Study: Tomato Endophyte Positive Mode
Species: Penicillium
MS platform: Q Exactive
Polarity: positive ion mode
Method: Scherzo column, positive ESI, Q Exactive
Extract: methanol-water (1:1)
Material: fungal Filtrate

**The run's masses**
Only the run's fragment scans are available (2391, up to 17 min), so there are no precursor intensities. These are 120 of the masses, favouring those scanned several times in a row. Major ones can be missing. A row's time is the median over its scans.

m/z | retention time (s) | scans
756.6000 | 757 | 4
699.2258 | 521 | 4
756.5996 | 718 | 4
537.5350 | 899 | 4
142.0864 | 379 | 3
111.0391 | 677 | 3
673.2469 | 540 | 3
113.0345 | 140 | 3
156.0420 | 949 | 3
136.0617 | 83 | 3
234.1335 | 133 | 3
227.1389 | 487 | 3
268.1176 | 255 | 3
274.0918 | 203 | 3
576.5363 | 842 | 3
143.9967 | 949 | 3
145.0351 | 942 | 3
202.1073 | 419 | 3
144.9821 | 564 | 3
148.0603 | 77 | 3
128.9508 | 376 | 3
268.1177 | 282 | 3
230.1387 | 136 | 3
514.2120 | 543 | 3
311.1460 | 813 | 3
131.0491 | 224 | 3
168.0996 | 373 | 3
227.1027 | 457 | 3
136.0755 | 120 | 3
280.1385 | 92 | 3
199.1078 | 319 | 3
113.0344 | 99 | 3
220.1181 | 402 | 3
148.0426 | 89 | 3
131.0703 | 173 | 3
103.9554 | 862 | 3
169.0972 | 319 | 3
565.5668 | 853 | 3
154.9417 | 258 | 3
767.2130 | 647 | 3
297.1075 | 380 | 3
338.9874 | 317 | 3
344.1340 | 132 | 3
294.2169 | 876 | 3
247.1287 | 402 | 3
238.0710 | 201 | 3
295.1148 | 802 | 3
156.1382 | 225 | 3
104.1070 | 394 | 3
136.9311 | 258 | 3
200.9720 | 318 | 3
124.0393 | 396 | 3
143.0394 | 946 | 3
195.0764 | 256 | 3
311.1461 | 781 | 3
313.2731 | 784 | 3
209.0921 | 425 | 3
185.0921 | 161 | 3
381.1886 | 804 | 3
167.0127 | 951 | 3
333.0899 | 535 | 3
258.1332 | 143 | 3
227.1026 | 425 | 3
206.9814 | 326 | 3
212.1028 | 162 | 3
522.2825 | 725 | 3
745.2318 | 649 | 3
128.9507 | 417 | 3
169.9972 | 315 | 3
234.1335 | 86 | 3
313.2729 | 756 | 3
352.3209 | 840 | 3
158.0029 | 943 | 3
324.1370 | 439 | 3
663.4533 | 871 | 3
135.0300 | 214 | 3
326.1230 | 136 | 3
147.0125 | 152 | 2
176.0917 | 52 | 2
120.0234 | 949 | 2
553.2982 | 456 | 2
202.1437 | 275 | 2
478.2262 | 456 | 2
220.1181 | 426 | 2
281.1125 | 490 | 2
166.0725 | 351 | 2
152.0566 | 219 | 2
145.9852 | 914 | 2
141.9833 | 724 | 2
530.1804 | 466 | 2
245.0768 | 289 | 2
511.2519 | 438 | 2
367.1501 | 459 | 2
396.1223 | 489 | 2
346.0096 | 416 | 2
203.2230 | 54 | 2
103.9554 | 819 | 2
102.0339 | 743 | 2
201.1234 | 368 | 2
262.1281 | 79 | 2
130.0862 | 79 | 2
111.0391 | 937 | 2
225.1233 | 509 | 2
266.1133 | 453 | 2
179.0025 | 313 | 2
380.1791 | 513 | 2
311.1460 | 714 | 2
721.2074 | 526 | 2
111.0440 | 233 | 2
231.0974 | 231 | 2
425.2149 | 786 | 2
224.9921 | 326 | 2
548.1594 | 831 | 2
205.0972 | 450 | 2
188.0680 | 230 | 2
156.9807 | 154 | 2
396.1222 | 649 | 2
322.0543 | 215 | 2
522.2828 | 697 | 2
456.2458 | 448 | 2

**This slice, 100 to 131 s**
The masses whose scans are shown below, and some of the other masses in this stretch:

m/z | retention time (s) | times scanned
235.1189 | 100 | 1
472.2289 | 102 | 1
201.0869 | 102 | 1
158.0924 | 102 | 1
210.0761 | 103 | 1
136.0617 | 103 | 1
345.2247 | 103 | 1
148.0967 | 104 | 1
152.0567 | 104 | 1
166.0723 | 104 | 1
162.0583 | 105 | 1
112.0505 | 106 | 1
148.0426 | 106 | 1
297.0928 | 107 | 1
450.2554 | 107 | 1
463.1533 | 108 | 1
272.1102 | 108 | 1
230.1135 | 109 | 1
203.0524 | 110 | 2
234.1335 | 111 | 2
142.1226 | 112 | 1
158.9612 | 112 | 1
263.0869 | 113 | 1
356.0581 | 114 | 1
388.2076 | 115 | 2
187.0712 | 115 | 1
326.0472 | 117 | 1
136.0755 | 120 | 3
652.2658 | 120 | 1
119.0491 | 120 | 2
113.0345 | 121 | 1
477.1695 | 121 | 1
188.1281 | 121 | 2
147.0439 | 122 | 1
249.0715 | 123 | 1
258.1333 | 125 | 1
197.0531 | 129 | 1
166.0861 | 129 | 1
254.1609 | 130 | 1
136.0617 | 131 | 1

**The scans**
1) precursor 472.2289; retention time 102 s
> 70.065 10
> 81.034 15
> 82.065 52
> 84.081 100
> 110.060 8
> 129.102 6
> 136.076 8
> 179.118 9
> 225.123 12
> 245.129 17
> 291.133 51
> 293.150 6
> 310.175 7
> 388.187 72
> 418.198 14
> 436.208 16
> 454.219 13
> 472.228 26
Ion C21H34N3O9+, likely [M+H]+ of C21H33N3O9; structure open. Estimated probability 0.96. Likely class: Carboxylic acids and derivatives.
Candidates for C21H33N3O9 [M+H]+, with the chance of each:
  NCCCCC(NCC(=O)C(O)C(O)C(O)CO)C(=O)NC(Cc1ccc(O)cc1)C(=O)O (in silico) (0.06)
  NC(CCCCNCC(=O)C(O)C(O)C(O)CO)C(=O)NC(Cc1ccc(O)cc1)C(=O)O (in silico) (0.05)
  not listed (0.89)
Peak formulas, by exact mass:
  472.228 = C21H34N3O9+ precursor
  454.219 = C21H32N3O8+ loss of H2O
  436.208 = C21H30N3O7+ loss of 2 H2O
  418.198 = C21H28N3O6+ loss of 3 H2O
  388.187 = C20H26N3O5+
  310.175 = C15H24N3O4+ loss of C6H10O5
  293.150 = C15H21N2O4+ loss of C6H13NO5
  291.133 = C15H19N2O4+ loss of C6H15NO5
  245.129 = C14H17N2O2+
  225.123 = C11H17N2O3+
  179.118 = C10H15N2O+
  136.076 = C8H10NO+
  129.102 = C6H13N2O+
  110.060 = C6H8NO+
  84.081 = C5H10N+
  82.065 = C5H8N+
  81.034 = C5H5O+
  70.065 = C4H8N+

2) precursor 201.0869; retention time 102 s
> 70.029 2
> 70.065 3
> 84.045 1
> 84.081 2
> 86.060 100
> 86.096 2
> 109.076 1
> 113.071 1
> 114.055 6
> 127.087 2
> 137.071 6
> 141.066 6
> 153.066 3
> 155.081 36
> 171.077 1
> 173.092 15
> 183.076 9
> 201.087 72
Ion C8H13N2O4+, likely [M+H]+ of C8H12N2O4; structure open. Estimated probability 0.84.
Candidates, with the chance of each:
  O=C1C(CO)N=C(O)C2CC(O)CN12 as [M+H]+ (0.27)
  1-acetyl-3-(hydroxymethyl)-6-methylpiperazine-2,5-dione, CC(=O)N1C(=O)C(CO)NC(=O)C1C as [M+H]+ (0.04)
  Serinyl-Hydroxyproline, NC(CO)C(=O)N1CC(O)CC1C(=O)O as [M+H-H2O]+ (0.04)
  Hydroxyprolyl-Serine, O=C(O)C(CO)NC(=O)C1CC(O)CN1 as [M+H-H2O]+ (0.03)
  not listed (0.62)
Peak formulas, by exact mass:
  201.087 = C8H13N2O4+ precursor
  183.076 = C8H11N2O3+ loss of H2O
  173.092 = C7H13N2O3+ loss of CO
  155.081 = C7H11N2O2+ loss of CH2O2
  141.066 = C6H9N2O2+ loss of C2H4O2
  137.071 = C7H9N2O+ loss of CH2O2 + H2O
  114.055 = C5H8NO2+ loss of C3H5NO2
  86.060 = C4H8NO+ loss of C4H5NO3

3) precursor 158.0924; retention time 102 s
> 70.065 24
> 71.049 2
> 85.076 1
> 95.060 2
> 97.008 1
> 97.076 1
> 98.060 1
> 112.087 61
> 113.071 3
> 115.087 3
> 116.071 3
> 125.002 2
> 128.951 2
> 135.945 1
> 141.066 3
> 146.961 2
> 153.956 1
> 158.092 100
Ion formula C6H12N3O2+; adduct and structure open. Estimated probability 1.00.
Peak formulas, by exact mass:
  158.092 = C6H12N3O2+ precursor
  141.066 = C6H9N2O2+ loss of NH3
  116.071 = C5H10NO2+ loss of CH2N2
  115.087 = C5H11N2O+ loss of HNCO
  113.071 = C5H9N2O+ loss of CH3NO
  112.087 = C5H10N3+ loss of CH2O2
  70.065 = C4H8N+ loss of C2H4N2O2

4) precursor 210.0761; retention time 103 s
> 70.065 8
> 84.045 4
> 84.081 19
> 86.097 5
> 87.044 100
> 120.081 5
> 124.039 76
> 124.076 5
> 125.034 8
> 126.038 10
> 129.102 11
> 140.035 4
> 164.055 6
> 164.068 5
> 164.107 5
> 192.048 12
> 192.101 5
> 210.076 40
Ion formula C10H12NO4+; adduct and structure open. Estimated probability 1.00.
Peak formulas, by exact mass:
  210.076 = C10H12NO4+ precursor
  140.035 = C6H6NO3+ loss of C4H6O
  124.076 = C7H10NO+ loss of C3H2O3
  124.039 = C6H6NO2+ loss of C4H6O2
  120.081 = C8H10N+ loss of C2H2O4
  87.044 = C4H7O2+ loss of C6H5NO2
  84.045 = C4H6NO+ loss of C6H6O3
  70.065 = C4H8N+ loss of C6H4O4

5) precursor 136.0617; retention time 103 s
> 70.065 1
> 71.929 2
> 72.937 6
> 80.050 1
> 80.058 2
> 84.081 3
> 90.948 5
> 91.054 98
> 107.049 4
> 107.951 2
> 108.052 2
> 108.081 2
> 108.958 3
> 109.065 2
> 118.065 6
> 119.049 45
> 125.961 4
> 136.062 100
Ion formula C5H6N5+; adduct and structure open.

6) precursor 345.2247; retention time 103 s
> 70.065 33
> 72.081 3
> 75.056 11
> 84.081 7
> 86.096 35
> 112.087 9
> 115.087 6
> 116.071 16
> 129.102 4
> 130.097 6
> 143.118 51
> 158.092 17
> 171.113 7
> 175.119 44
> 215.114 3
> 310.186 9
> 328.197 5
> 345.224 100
Tentatively Gly-Ile-Arg, CCC(C)C(NC(=O)CN)C(=O)NC(CCCN=C(N)N)C(=O)O or a related isomer (C14H28N6O4, [M+H]+). Estimated probability 0.52.
Peak formulas, by exact mass:
  345.224 = C14H29N6O4+ precursor
  328.197 = C14H26N5O4+ loss of NH3
  310.186 = C14H24N5O3+ loss of H2O + NH3
  215.114 = C8H15N4O3+ loss of C6H14N2O
  175.119 = C6H15N4O2+ loss of C8H14N2O2
  171.113 = C8H15N2O2+ loss of C6H14N4O2
  158.092 = C6H12N3O2+ loss of C8H17N3O2
  143.118 = C7H15N2O+
  130.097 = C5H12N3O+
  129.102 = C6H13N2O+
  116.071 = C5H10NO2+
  115.087 = C5H11N2O+
  112.087 = C5H10N3+
  86.096 = C5H12N+
  84.081 = C5H10N+
  75.056 = C2H7N2O+
  72.081 = C4H10N+
  70.065 = C4H8N+

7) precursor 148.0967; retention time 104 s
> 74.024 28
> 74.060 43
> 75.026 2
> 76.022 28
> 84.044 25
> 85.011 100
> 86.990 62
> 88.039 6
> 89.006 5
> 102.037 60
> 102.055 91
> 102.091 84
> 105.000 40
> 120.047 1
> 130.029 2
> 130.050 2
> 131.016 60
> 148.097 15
Ion formula C6H14NO3+; adduct and structure open. Some main peaks are unassigned, so the spectrum may be mixed.

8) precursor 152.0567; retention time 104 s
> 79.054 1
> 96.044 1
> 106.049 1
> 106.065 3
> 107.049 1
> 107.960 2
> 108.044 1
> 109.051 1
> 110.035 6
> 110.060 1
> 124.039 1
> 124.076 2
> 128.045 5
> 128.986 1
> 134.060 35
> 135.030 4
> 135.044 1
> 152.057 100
Ion formula C5H6N5O+; adduct and structure open.

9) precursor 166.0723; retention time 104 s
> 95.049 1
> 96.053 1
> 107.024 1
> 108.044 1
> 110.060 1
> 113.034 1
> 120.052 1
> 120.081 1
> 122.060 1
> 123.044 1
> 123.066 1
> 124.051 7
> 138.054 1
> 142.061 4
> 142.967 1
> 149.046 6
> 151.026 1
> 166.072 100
Tentatively 7-MeG, Cn1cnc2nc(N)nc(O)c21 (C6H7N5O, [M+H]+). Estimated probability 0.63.
Candidates for C6H7N5O [M+H]+, with the chance of each:
  7-MeG, Cn1cnc2nc(N)nc(O)c21 (0.63)
  9-Methylguanine, Cn1cnc2c(O)nc(N)nc21 (0.06)
  not listed (0.31)
Peak formulas, by exact mass:
  166.072 = C6H8N5O+ precursor
  149.046 = C6H5N4O+ loss of NH3
  124.051 = C5H6N3O+ loss of CH2N2
  123.066 = C5H7N4+ loss of HNCO
  107.024 = C5H3N2O+ loss of CH5N3

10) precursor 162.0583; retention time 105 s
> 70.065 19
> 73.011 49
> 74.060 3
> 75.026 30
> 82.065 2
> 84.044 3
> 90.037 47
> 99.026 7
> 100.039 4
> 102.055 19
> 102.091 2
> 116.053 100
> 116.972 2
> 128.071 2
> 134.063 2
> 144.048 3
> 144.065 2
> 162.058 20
Ion formula C6H12NO2S+; adduct and structure open. Estimated probability 0.99.
Candidates for C6H11NO2S [M+H]+, with the chance of each:
  2-methyl-1,3-thiazinane-4-carboxylic acid, CC1NC(C(=O)O)CCS1 (0.07)
  2-(ethenylamino)-4-sulfanylbutanoic acid, C=CNC(CCS)C(=O)O (0.06)
  O=C1SCCC1NCCO (in silico) (0.05)
  not listed (0.82)
Peak formulas, by exact mass:
  162.058 = C6H12NO2S+ precursor
  116.053 = C5H10NS+ loss of CH2O2
  102.055 = C4H8NO2+ loss of C2H4S
  99.026 = C5H7S+ loss of CH5NO2
  90.037 = C3H8NS+ loss of C3H4O2
  75.026 = C3H7S+ loss of C3H5NO2
  73.011 = C3H5S+ loss of C3H7NO2
  70.065 = C4H8N+ loss of C2H4O2S

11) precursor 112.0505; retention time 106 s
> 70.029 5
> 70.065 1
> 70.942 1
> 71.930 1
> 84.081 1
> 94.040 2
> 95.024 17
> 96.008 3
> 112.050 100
Ion formula C4H6N3O+; adduct and structure open. Estimated probability 1.00.
Peak formulas, by exact mass:
  112.050 = C4H6N3O+ precursor
  95.024 = C4H3N2O+ loss of NH3
  94.040 = C4H4N3+ loss of H2O
  70.029 = C3H4NO+ loss of CH2N2

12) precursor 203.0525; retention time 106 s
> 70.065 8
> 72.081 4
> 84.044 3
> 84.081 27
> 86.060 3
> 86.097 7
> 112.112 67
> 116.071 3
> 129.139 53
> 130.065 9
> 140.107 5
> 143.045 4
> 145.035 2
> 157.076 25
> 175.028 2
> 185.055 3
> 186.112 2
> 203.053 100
By mass alone: 157.076 C10H9N2+, 143.045 C5H7N2O3+, 130.065 C9H8N+. No confident formula. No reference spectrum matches.

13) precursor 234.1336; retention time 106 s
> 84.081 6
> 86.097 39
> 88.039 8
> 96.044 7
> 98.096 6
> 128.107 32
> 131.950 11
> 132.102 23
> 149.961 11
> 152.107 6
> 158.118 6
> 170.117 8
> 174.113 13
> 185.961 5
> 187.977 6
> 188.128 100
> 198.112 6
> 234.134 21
Ion C10H20NO5+, likely [M+H]+ of C10H19NO5; structure open. Estimated probability 0.98.
Candidates for C10H19NO5 [M+H]+, with the chance of each:
  CC(C)CC(NCC(O)CC(=O)O)C(=O)O (in silico) (0.16)
  not listed (0.84)
Peak formulas, by exact mass:
  234.134 = C10H20NO5+ precursor
  198.112 = C10H16NO3+ loss of 2 H2O
  188.128 = C9H18NO3+ loss of CH2O2
  174.113 = C8H16NO3+ loss of C2H4O2
  170.117 = C9H16NO2+ loss of CH2O2 + H2O
  158.118 = C8H16NO2+ loss of C2H4O3
  152.107 = C9H14NO+
  132.102 = C6H14NO2+ loss of C4H6O3
  128.107 = C7H14NO+ loss of C3H6O4
  98.096 = C6H12N+ loss of C4H8O5
  96.044 = C5H6NO+
  88.039 = C3H6NO2+ loss of C7H14O3
  86.097 = C5H12N+ loss of C5H8O5
  84.081 = C5H10N+ loss of C5H10O5

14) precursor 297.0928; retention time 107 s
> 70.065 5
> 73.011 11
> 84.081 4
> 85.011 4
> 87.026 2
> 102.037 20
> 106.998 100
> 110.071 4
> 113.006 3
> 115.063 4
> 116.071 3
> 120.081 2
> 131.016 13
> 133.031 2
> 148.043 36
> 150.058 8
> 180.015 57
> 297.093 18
[M+H]+ of C10H20N2O4S2. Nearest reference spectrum Penicillamine disulfide, CC(C)(SSC(C)(C)C(N)C(=O)O)C(N)C(=O)O; the fit is partial, so an isomer is as likely.
Peak formulas, by exact mass:
  297.093 = C10H21N2O4S2+ precursor
  180.015 = C5H10NO2S2+ loss of C5H11NO2
  150.058 = C5H12NO2S+ loss of C5H9NO2S
  148.043 = C5H10NO2S+ loss of C5H11NO2S
  133.031 = C5H9O2S+ loss of C5H12N2O2S
  131.016 = C5H7O2S+ loss of C5H14N2O2S
  116.071 = C5H10NO2+ loss of C5H11NO2S2
  113.006 = C5H5OS+
  106.998 = C3H7S2+ loss of C7H14N2O4
  102.037 = C4H8NS+ loss of C6H13NO4S

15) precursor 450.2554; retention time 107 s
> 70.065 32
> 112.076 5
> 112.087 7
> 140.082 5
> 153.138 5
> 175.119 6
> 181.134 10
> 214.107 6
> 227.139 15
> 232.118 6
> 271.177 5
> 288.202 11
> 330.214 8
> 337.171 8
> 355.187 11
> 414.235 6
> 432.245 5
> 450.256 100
Ion C18H36N5O8+, likely [M+H]+ of C18H35N5O8; structure open. This scan alone may not settle the call. Estimated probability 0.82.
Peak formulas, by exact mass:
  450.256 = C18H36N5O8+ precursor
  432.245 = C18H34N5O7+ loss of H2O
  414.235 = C18H32N5O6+ loss of 2 H2O
  355.187 = C17H27N2O6+
  337.171 = C12H25N4O7+ loss of C6H11NO
  330.214 = C14H28N5O4+ loss of C4H8O4
  288.202 = C12H26N5O3+ loss of C6H10O5
  271.177 = C12H23N4O3+ loss of C6H13NO5
  232.118 = C10H18NO5+
  227.139 = C11H19N2O3+
  214.107 = C10H16NO4+
  181.134 = C10H17N2O+
  175.119 = C6H15N4O2+
  153.138 = C9H17N2+
  140.082 = C6H10N3O+
  112.087 = C5H10N3+
  112.076 = C6H10NO+
  70.065 = C4H8N+

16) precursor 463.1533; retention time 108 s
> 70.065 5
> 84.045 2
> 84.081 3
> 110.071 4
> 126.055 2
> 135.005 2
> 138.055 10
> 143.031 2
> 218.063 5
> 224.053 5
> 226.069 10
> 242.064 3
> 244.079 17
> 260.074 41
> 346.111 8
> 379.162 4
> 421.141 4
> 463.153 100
Tentatively CC(=O)NC(C(=O)O)C(O)C(OC1OC(CO)C(O)C(O)C1NC(C)=O)C(O)CO (C16H28N2O12, [M+Na]+). Estimated probability 0.67.
Candidates for C16H28N2O12 [M+Na]+, with the chance of each:
  CC(=O)NC(C(=O)O)C(O)C(OC1OC(CO)C(O)C(O)C1NC(C)=O)C(O)CO (0.67)
  CC(=O)NC(C(=O)O)C(O)C(O)C(O)COC1OC(CO)C(O)C(O)C1NC(C)=O (in silico) (0.03)
  not listed (0.30)
Peak formulas, by exact mass:
  463.153 = C16H28N2NaO12+ precursor
  346.111 = C12H21NNaO9+ loss of C4H7NO3
  260.074 = C8H15NNaO7+
  244.079 = C8H15NNaO6+
  242.064 = C8H13NNaO6+
  226.069 = C8H13NNaO5+
  224.053 = C8H11NNaO5+
  218.063 = C6H13NNaO6+
  143.031 = C4H8NaO4+
  138.055 = C7H8NO2+
  135.005 = C5H4NaO3+
  126.055 = C6H8NO2+
  84.081 = C5H10N+
  84.045 = C4H6NO+
  70.065 = C4H8N+

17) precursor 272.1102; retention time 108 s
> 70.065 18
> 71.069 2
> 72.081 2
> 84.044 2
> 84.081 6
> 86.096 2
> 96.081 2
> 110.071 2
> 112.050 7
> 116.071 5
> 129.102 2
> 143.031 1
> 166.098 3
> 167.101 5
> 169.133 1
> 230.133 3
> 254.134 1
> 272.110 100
Tentatively CCOC1OC(CO)C(O)C(O)C1NC(C)=O (C10H19NO6, [M+Na]+). This ion alone may not settle the call. Estimated probability 0.65.
Peak formulas, by exact mass:
  272.110 = C10H19NNaO6+ precursor
  143.031 = C4H8NaO4+ loss of C6H11NO2
  116.071 = C5H10NO2+ loss of C5H9NaO4
  96.081 = C6H10N+ loss of C4H9NaO6
  86.096 = C5H12N+ loss of C5H7NaO6
  84.081 = C5H10N+ loss of C5H9NaO6
  84.044 = C4H6NO+ loss of C6H13NaO5
  72.081 = C4H10N+
  70.065 = C4H8N+

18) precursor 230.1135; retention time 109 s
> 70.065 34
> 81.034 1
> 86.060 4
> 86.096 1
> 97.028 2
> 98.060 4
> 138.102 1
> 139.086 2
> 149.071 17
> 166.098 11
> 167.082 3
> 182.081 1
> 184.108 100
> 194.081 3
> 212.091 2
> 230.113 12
Ion C9H16N3O4+, likely [M+H]+ of C9H15N3O4; structure open. Estimated probability 0.89.
Peak formulas, by exact mass:
  230.113 = C9H16N3O4+ precursor
  184.108 = C8H14N3O2+ loss of CH2O2
  166.098 = C8H12N3O+ loss of CH2O2 + H2O
  149.071 = C8H9N2O+
  98.060 = C5H8NO+ loss of C4H8N2O3
  70.065 = C4H8N+ loss of C5H8N2O4

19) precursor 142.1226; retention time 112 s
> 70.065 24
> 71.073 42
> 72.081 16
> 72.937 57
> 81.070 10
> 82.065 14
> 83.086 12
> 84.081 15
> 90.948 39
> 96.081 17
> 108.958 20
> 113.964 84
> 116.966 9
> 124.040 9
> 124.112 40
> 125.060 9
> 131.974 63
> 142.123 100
Ion formula probably C8H16NO+.

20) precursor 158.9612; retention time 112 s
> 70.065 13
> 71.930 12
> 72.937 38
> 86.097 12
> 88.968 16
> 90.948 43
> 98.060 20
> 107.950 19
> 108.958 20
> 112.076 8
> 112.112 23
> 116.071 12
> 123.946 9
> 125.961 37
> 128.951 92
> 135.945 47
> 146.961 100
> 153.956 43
Reads as inorganic or metal-containing ion. Estimated probability 0.80.

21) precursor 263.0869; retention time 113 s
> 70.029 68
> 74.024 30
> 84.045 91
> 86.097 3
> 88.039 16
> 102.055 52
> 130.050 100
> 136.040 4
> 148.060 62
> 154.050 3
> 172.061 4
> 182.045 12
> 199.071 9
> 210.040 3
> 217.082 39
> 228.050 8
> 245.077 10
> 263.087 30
Ion C9H15N2O7+, likely [M+H]+ of C9H14N2O7; structure open. Estimated probability 1.00.
Candidates for C9H14N2O7 [M+H]+, with the chance of each:
  beta-Asp-Glu, NC(CC(=O)NC(CCC(=O)O)C(=O)O)C(=O)O (0.28)
  Asp-Glu, NC(CC(=O)O)C(=O)NC(CCC(=O)O)C(=O)O (0.04)
  not listed (0.68)
Peak formulas, by exact mass:
  263.087 = C9H15N2O7+ precursor
  245.077 = C9H13N2O6+ loss of H2O
  228.050 = C9H10NO6+ loss of H2O + NH3
  217.082 = C8H13N2O5+ loss of CH2O2
  199.071 = C8H11N2O4+ loss of CH2O2 + H2O
  182.045 = C8H8NO4+
  148.060 = C5H10NO4+ loss of C4H5NO3
  136.040 = C7H6NO2+
  130.050 = C5H8NO3+ loss of C4H7NO4
  102.055 = C4H8NO2+ loss of C5H7NO5
  88.039 = C3H6NO2+ loss of C6H9NO5
  84.045 = C4H6NO+ loss of C5H9NO6
  74.024 = C2H4NO2+ loss of C7H11NO5
  70.029 = C3H4NO+ loss of C6H11NO6

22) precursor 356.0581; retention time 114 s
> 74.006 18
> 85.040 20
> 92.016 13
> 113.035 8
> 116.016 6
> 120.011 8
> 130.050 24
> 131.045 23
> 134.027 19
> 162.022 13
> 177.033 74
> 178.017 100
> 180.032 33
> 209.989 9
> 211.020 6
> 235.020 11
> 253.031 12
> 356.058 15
Ranked ion formulas (unconfirmed): C10H18N3O7S2+, score 0.69. If right, neutral C10H17N3O7S2, [M+H]+. Under C10H18N3O7S2+: assigned product ions: 253.031 C7H13N2O4S2+, 235.020 C7H11N2O3S2+, 211.020 C5H11N2O3S2+, 209.989 C5H8NO4S2+, 180.032 C5H10NO4S+, 178.017 C5H8NO4S+, 177.033 C5H9N2O3S+, 162.022 C5H8NO3S+, 134.027 C4H8NO2S+, 131.045 C4H7N2O3+, 130.050 C5H8NO3+, 120.011 C3H6NO2S+, 116.016 C4H6NOS+, 113.035 C4H5N2O2+, 92.016 C2H6NOS+, 85.040 C3H5N2O+, 74.006 C2H4NS+. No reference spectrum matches.

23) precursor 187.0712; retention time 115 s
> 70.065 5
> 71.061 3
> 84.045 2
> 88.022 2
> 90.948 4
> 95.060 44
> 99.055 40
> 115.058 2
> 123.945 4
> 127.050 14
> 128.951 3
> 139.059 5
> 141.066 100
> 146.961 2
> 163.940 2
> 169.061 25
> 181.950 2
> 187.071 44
Ion C7H11N2O4+, likely [M+H]+ of C7H10N2O4; structure open. Estimated probability 0.96.
Candidates for C7H10N2O4 [M+H]+, with the chance of each:
  CC1=NC(C(=O)O)CC(C(=O)O)N1 (in silico) (0.12)
  O=C(O)C1=NCCCC(C(=O)O)N1 (in silico) (0.05)
  not listed (0.83)
Peak formulas, by exact mass:
  187.071 = C7H11N2O4+ precursor
  169.061 = C7H9N2O3+ loss of H2O
  141.066 = C6H9N2O2+ loss of CH2O2
  127.050 = C5H7N2O2+ loss of C2H4O2
  99.055 = C4H7N2O+ loss of C3H4O3
  95.060 = C5H7N2+ loss of C2H4O4
  70.065 = C4H8N+ loss of C3H3NO4

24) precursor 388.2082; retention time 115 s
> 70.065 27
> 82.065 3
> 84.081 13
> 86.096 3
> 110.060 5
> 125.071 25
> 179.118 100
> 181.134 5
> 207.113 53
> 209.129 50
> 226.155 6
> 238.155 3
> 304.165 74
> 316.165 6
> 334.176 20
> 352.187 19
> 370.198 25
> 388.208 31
Ion C17H30N3O7+, likely [M+H]+ of C17H29N3O7; structure open. Estimated probability 0.87.
Candidates for C17H29N3O7 [M+H]+, with the chance of each:
  O=C(CNCCCCC1NC(=O)C2CCCN2C1=O)C(O)C(O)C(O)CO (in silico) (0.20)
  not listed (0.80)
Peak formulas, by exact mass:
  388.208 = C17H30N3O7+ precursor
  370.198 = C17H28N3O6+ loss of H2O
  352.187 = C17H26N3O5+ loss of 2 H2O
  334.176 = C17H24N3O4+ loss of 3 H2O
  316.165 = C17H22N3O3+
  304.165 = C16H22N3O3+
  226.155 = C11H20N3O2+ loss of C6H10O5
  209.129 = C11H17N2O2+ loss of C6H13NO5
  207.113 = C11H15N2O2+ loss of C6H15NO5
  181.134 = C10H17N2O+
  179.118 = C10H15N2O+
  125.071 = C6H9N2O+
  110.060 = C6H8NO+
  84.081 = C5H10N+
  70.065 = C4H8N+

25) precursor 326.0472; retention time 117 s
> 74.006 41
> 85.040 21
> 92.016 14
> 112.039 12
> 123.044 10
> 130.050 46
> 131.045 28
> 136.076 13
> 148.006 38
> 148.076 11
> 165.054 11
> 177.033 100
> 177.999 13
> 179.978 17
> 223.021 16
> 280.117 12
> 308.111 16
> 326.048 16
Ion formula probably C9H16N3O6S2+. Estimated probability 0.74.
Candidates for C9H15N3O6S2 [M+H]+, with the chance of each:
  NC(CSSCC(NC=O)C(=O)O)C(=O)NCC(=O)O (in silico) (0.11)
  not listed (0.89)
Peak formulas, by exact mass:
  326.048 = C9H16N3O6S2+ precursor
  223.021 = C6H11N2O3S2+ loss of C3H5NO3
  179.978 = C4H6NO3S2+ loss of C5H10N2O3
  177.999 = C5H8NO2S2+ loss of C4H8N2O4
  177.033 = C5H9N2O3S+ loss of C4H7NO3S
  148.076 = C9H10NO+
  148.006 = C4H6NO3S+ loss of C5H10N2O3S
  136.076 = C8H10NO+ loss of CH6N2O5S2
  131.045 = C4H7N2O3+ loss of C5H9NO3S2
  130.050 = C5H8NO3+ loss of C4H8N2O3S2
  123.044 = C7H7O2+
  112.039 = C5H6NO2+
  92.016 = C2H6NOS+
  85.040 = C3H5N2O+
  74.006 = C2H4NS+

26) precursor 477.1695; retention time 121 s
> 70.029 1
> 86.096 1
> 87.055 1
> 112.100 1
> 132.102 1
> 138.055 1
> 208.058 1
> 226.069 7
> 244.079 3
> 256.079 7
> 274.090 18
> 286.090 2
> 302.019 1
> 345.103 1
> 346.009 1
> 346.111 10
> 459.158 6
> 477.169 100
Ion C17H30N2NaO12+, likely [M+Na]+ of C17H30N2O12; structure open. Estimated probability 0.98.
Candidates for C17H30N2O12 [M+Na]+, with the chance of each:
  CC(=O)NC1C(O)OC(CO)C(OC2OC(CO)C(O)C(O)C2NC(=O)C(C)O)C1O (in silico) (0.12)
  CC(=O)NC1C(OC2C(CO)OC(O)C(NC(=O)C(C)O)C2O)OC(CO)C(O)C1O (in silico) (0.05)
  (NAG)(MUR)-None, CC(=O)NC1C(OC2C(CO)OC(O)C(N)C2OC(C)C(=O)O)OC(CO)C(O)C1O (0.04)
  CC(=O)NC1C(OCC2OC(O)C(NC(=O)C(C)O)C(O)C2O)OC(CO)C(O)C1O (in silico) (0.04)
  not listed (0.75)
Peak formulas, by exact mass:
  477.169 = C17H30N2NaO12+ precursor
  459.158 = C17H28N2NaO11+ loss of H2O
  346.111 = C12H21NNaO9+ loss of C5H9NO3
  345.103 = C11H21O12+ loss of C6H9N2Na
  286.090 = C10H17NNaO7+ loss of C7H13NO5
  274.090 = C9H17NNaO7+
  256.079 = C9H15NNaO6+
  244.079 = C8H15NNaO6+
  226.069 = C8H13NNaO5+
  208.058 = C8H11NNaO4+
  138.055 = C7H8NO2+
  132.102 = C6H14NO2+
  87.055 = C3H7N2O+
  86.096 = C5H12N+
  70.029 = C3H4NO+

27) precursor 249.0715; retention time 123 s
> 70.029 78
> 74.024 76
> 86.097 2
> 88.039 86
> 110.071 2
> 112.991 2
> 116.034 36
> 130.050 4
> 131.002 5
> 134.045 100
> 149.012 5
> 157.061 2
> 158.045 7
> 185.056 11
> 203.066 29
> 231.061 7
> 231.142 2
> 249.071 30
[M+H]+ of C8H12N2O7. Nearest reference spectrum Aspartyl-Aspartate, NC(CC(=O)O)C(=O)NC(CC(=O)O)C(=O)O; the fit is partial, so an isomer is as likely.
Peak formulas, by exact mass:
  249.071 = C8H13N2O7+ precursor
  231.061 = C8H11N2O6+ loss of H2O
  203.066 = C7H11N2O5+ loss of CH2O2
  185.056 = C7H9N2O4+ loss of CH2O2 + H2O
  158.045 = C6H8NO4+ loss of C2H5NO3
  134.045 = C4H8NO4+ loss of C4H5NO3
  130.050 = C5H8NO3+ loss of C3H5NO4
  116.034 = C4H6NO3+ loss of C4H7NO4
  88.039 = C3H6NO2+ loss of C5H7NO5
  74.024 = C2H4NO2+ loss of C6H9NO5
  70.029 = C3H4NO+ loss of C5H9NO6

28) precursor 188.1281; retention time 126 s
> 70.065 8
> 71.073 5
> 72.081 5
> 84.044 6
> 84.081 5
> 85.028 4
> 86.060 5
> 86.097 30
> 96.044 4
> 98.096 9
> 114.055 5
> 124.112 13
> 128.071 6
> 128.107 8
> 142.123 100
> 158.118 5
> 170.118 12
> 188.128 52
Ion formula C9H18NO3+; adduct and structure open. Possibly formed in the source. Estimated probability 1.00.
Peak formulas, by exact mass:
  188.128 = C9H18NO3+ precursor
  170.118 = C9H16NO2+ loss of H2O
  158.118 = C8H16NO2+ loss of CH2O
  142.123 = C8H16NO+ loss of CH2O2
  128.107 = C7H14NO+ loss of C2H4O2
  128.071 = C6H10NO2+ loss of C3H8O
  124.112 = C8H14N+ loss of CH2O2 + H2O
  114.055 = C5H8NO2+ loss of C4H10O
  98.096 = C6H12N+ loss of C3H6O3
  96.044 = C5H6NO+
  86.097 = C5H12N+ loss of C4H6O3
  86.060 = C4H8NO+ loss of C5H10O2
  85.028 = C4H5O2+ loss of C5H13NO
  84.081 = C5H10N+ loss of C4H8O3
  84.044 = C4H6NO+ loss of C5H12O2
  72.081 = C4H10N+ loss of C5H8O3
  70.065 = C4H8N+ loss of C5H10O3

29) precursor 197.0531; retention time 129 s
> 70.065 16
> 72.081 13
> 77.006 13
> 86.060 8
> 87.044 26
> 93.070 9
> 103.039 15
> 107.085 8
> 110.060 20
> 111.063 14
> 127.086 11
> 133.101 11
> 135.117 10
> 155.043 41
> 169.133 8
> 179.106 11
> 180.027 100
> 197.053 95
Ion formula probably C6H10N2NaO4+. Estimated probability 0.55. Likely class: Carboxylic acids and derivatives.
Peak formulas, by exact mass:
  197.053 = C6H10N2NaO4+ precursor
  180.027 = C6H7NNaO4+ loss of NH3
  155.043 = C4H8N2NaO3+ loss of C2H2O
  110.060 = C6H8NO+ loss of H2NNaO3
  103.039 = C4H7O3+ loss of C2H3N2NaO
  87.044 = C4H7O2+ loss of C2H3N2NaO2
  86.060 = C4H8NO+ loss of C2H2NNaO3
  72.081 = C4H10N+ loss of C2NNaO4
  70.065 = C4H8N+ loss of C2H2NNaO4

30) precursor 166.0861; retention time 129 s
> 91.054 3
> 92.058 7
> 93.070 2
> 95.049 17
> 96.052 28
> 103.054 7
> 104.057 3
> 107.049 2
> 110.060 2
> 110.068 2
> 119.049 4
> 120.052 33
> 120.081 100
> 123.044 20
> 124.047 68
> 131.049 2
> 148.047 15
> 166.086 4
Ion C9H12NO2+, likely [M+H]+ of C9H11NO2; structure open.

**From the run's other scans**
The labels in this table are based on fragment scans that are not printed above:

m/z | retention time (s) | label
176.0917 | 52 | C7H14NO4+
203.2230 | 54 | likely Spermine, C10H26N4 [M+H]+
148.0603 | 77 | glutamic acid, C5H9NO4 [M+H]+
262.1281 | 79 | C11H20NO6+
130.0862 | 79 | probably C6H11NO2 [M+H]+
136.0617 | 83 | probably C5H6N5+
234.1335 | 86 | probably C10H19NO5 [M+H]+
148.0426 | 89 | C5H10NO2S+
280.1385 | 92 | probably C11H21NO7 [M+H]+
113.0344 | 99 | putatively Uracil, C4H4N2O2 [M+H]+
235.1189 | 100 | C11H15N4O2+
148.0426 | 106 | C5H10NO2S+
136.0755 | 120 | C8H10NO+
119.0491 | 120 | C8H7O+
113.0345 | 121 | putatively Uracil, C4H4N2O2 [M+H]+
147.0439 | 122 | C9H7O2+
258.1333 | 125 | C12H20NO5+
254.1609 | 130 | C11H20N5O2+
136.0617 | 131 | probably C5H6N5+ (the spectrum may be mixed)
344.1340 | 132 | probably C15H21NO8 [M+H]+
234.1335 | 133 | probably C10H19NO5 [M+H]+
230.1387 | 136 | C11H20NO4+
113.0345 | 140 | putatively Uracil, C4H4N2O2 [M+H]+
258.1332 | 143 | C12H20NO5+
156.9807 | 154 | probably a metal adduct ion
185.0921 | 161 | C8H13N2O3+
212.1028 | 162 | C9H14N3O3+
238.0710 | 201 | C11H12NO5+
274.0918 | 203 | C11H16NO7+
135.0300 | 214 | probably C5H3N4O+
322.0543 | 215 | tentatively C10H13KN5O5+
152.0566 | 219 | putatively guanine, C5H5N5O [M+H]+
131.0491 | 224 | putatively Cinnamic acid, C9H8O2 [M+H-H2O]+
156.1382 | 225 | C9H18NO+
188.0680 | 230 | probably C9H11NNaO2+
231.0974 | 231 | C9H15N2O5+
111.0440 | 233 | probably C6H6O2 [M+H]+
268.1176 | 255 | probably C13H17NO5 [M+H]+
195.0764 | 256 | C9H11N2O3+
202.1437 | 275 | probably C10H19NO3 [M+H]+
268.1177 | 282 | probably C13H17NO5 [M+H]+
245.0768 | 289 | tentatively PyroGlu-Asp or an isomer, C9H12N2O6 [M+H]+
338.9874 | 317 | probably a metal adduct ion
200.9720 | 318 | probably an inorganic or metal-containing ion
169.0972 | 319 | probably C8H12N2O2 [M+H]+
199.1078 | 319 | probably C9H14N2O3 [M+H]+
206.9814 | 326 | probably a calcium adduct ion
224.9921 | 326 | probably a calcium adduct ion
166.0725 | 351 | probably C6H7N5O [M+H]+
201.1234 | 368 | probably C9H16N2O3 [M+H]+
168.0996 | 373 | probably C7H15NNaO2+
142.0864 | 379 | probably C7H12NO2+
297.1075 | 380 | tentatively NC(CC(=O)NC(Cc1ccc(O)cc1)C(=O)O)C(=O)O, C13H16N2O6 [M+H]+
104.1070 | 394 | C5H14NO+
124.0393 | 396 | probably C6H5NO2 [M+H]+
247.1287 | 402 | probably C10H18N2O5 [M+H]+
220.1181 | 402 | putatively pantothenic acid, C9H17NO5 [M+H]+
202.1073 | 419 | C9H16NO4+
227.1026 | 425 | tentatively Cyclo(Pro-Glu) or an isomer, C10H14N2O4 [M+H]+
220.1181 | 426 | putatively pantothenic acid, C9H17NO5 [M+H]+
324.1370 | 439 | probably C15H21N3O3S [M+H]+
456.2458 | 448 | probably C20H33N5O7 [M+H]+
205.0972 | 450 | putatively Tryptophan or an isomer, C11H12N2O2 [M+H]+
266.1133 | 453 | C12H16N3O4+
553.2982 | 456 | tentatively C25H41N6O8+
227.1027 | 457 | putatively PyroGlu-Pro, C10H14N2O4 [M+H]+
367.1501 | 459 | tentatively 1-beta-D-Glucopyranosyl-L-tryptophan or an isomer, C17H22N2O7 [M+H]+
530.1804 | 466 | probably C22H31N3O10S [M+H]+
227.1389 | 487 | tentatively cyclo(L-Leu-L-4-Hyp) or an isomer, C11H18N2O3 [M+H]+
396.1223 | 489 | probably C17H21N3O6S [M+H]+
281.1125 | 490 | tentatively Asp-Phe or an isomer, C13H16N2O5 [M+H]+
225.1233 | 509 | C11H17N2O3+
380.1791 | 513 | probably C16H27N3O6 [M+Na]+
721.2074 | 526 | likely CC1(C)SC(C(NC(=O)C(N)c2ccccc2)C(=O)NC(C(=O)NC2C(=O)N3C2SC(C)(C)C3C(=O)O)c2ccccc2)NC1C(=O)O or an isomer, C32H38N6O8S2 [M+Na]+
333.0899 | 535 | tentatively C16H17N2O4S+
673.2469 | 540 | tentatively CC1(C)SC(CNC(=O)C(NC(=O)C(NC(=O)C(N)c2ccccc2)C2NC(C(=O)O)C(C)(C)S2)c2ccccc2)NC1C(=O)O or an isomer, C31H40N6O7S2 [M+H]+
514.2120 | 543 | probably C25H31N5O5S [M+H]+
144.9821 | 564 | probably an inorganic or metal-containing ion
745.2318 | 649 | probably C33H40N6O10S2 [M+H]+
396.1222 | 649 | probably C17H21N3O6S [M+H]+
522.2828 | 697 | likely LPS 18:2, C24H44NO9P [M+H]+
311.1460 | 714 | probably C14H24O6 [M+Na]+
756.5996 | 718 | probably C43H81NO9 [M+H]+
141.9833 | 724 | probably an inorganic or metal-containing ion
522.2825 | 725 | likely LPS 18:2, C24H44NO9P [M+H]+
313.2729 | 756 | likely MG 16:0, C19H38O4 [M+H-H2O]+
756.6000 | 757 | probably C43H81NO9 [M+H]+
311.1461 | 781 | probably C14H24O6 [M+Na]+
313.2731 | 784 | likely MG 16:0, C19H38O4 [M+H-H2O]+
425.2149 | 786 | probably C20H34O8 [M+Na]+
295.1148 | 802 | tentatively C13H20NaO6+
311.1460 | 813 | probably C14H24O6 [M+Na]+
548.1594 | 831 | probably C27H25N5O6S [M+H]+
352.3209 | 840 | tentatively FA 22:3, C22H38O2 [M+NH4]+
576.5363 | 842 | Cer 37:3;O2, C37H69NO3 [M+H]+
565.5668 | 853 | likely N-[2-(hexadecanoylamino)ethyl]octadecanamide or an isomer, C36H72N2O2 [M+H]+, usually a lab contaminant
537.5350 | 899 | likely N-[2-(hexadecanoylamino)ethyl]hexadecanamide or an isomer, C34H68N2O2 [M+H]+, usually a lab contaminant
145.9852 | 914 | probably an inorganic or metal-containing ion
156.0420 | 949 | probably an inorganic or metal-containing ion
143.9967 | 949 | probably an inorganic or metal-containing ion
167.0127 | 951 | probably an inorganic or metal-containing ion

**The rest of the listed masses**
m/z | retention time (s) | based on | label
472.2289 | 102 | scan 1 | probably C21H33N3O9 [M+H]+
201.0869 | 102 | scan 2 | probably C8H12N2O4 [M+H]+
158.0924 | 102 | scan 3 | C6H12N3O2+
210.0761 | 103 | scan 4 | C10H12NO4+
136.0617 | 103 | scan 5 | probably C5H6N5+
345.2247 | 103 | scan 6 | tentatively Gly-Ile-Arg or an isomer, C14H28N6O4 [M+H]+
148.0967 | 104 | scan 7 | probably C6H14NO3+ (the spectrum may be mixed)
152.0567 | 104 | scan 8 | probably C5H6N5O+
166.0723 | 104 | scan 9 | tentatively 7-MeG, C6H7N5O [M+H]+
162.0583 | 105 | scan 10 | C6H12NO2S+
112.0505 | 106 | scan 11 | C4H6N3O+
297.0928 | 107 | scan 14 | tentatively Penicillamine disulfide or an isomer, C10H20N2O4S2 [M+H]+
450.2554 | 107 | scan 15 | probably C18H35N5O8 [M+H]+
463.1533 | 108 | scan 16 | tentatively CC(=O)NC(C(=O)O)C(O)C(OC1OC(CO)C(O)C(O)C1NC(C)=O)C(O)CO, C16H28N2O12 [M+Na]+
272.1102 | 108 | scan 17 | tentatively CCOC1OC(CO)C(O)C(O)C1NC(C)=O, C10H19NO6 [M+Na]+
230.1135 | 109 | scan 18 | probably C9H15N3O4 [M+H]+
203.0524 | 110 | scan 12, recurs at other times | unknown (perhaps background, or a peak's tail)
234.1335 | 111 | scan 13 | probably C10H19NO5 [M+H]+
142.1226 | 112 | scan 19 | tentatively C8H16NO+
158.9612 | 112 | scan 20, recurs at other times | probably an inorganic or metal-containing ion (perhaps background, or a peak's tail)
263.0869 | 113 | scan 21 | probably C9H14N2O7 [M+H]+
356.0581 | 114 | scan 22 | unknown
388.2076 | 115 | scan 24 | probably C17H29N3O7 [M+H]+
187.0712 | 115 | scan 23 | probably C7H10N2O4 [M+H]+
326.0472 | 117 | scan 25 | tentatively C9H16N3O6S2+
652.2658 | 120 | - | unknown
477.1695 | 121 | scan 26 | probably C17H30N2O12 [M+Na]+
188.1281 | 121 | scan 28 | C9H18NO3+
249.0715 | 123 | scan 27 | tentatively Aspartyl-Aspartate or an isomer, C8H12N2O7 [M+H]+
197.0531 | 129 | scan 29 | tentatively C6H10N2NaO4+
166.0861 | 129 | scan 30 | probably C9H11NO2 [M+H]+
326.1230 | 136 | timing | probably [M+H-H2O]+ of the molecule that gives 344.1340 (C15H21NO8)
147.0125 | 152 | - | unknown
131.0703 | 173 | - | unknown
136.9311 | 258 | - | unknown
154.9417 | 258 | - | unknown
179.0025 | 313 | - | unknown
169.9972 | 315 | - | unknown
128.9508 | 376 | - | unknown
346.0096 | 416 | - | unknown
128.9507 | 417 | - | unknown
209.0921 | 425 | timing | probably [M+H-H2O]+ of the molecule that gives 227.1026 (tentatively Cyclo(Pro-Glu) or an isomer)
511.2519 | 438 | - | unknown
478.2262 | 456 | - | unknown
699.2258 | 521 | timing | probably [M+H]+ of the molecule that gives 721.2074 (C32H38N6O8S2)
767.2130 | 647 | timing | probably [M+Na]+ of the molecule that gives 745.2318 (C33H40N6O10S2)
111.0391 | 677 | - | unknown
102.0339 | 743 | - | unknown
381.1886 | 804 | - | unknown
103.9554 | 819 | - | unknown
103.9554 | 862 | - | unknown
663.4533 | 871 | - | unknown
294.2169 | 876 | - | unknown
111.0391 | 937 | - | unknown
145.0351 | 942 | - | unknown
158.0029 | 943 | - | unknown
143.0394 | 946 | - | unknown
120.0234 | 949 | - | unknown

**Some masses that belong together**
- At 132 s, 2 masses probably come from one molecule, C15H21NO8: 344.1340 [M+H]+ and 326.1230 [M+H-H2O]+.
- At 425 s, 2 masses probably come from one molecule, tentatively Cyclo(Pro-Glu) or an isomer (C10H14N2O4): 227.1026 [M+H]+ and 209.0921 [M+H-H2O]+.
- At 526 s, 2 masses probably come from one molecule, likely CC1(C)SC(C(NC(=O)C(N)c2ccccc2)C(=O)NC(C(=O)NC2C(=O)N3C2SC(C)(C)C3C(=O)O)c2ccccc2)NC1C(=O)O or an isomer (C32H38N6O8S2): 721.2074 [M+Na]+ and 699.2258 [M+H]+.
- At 649 s, 2 masses probably come from one molecule, C33H40N6O10S2: 745.2318 [M+H]+ and 767.2130 [M+Na]+.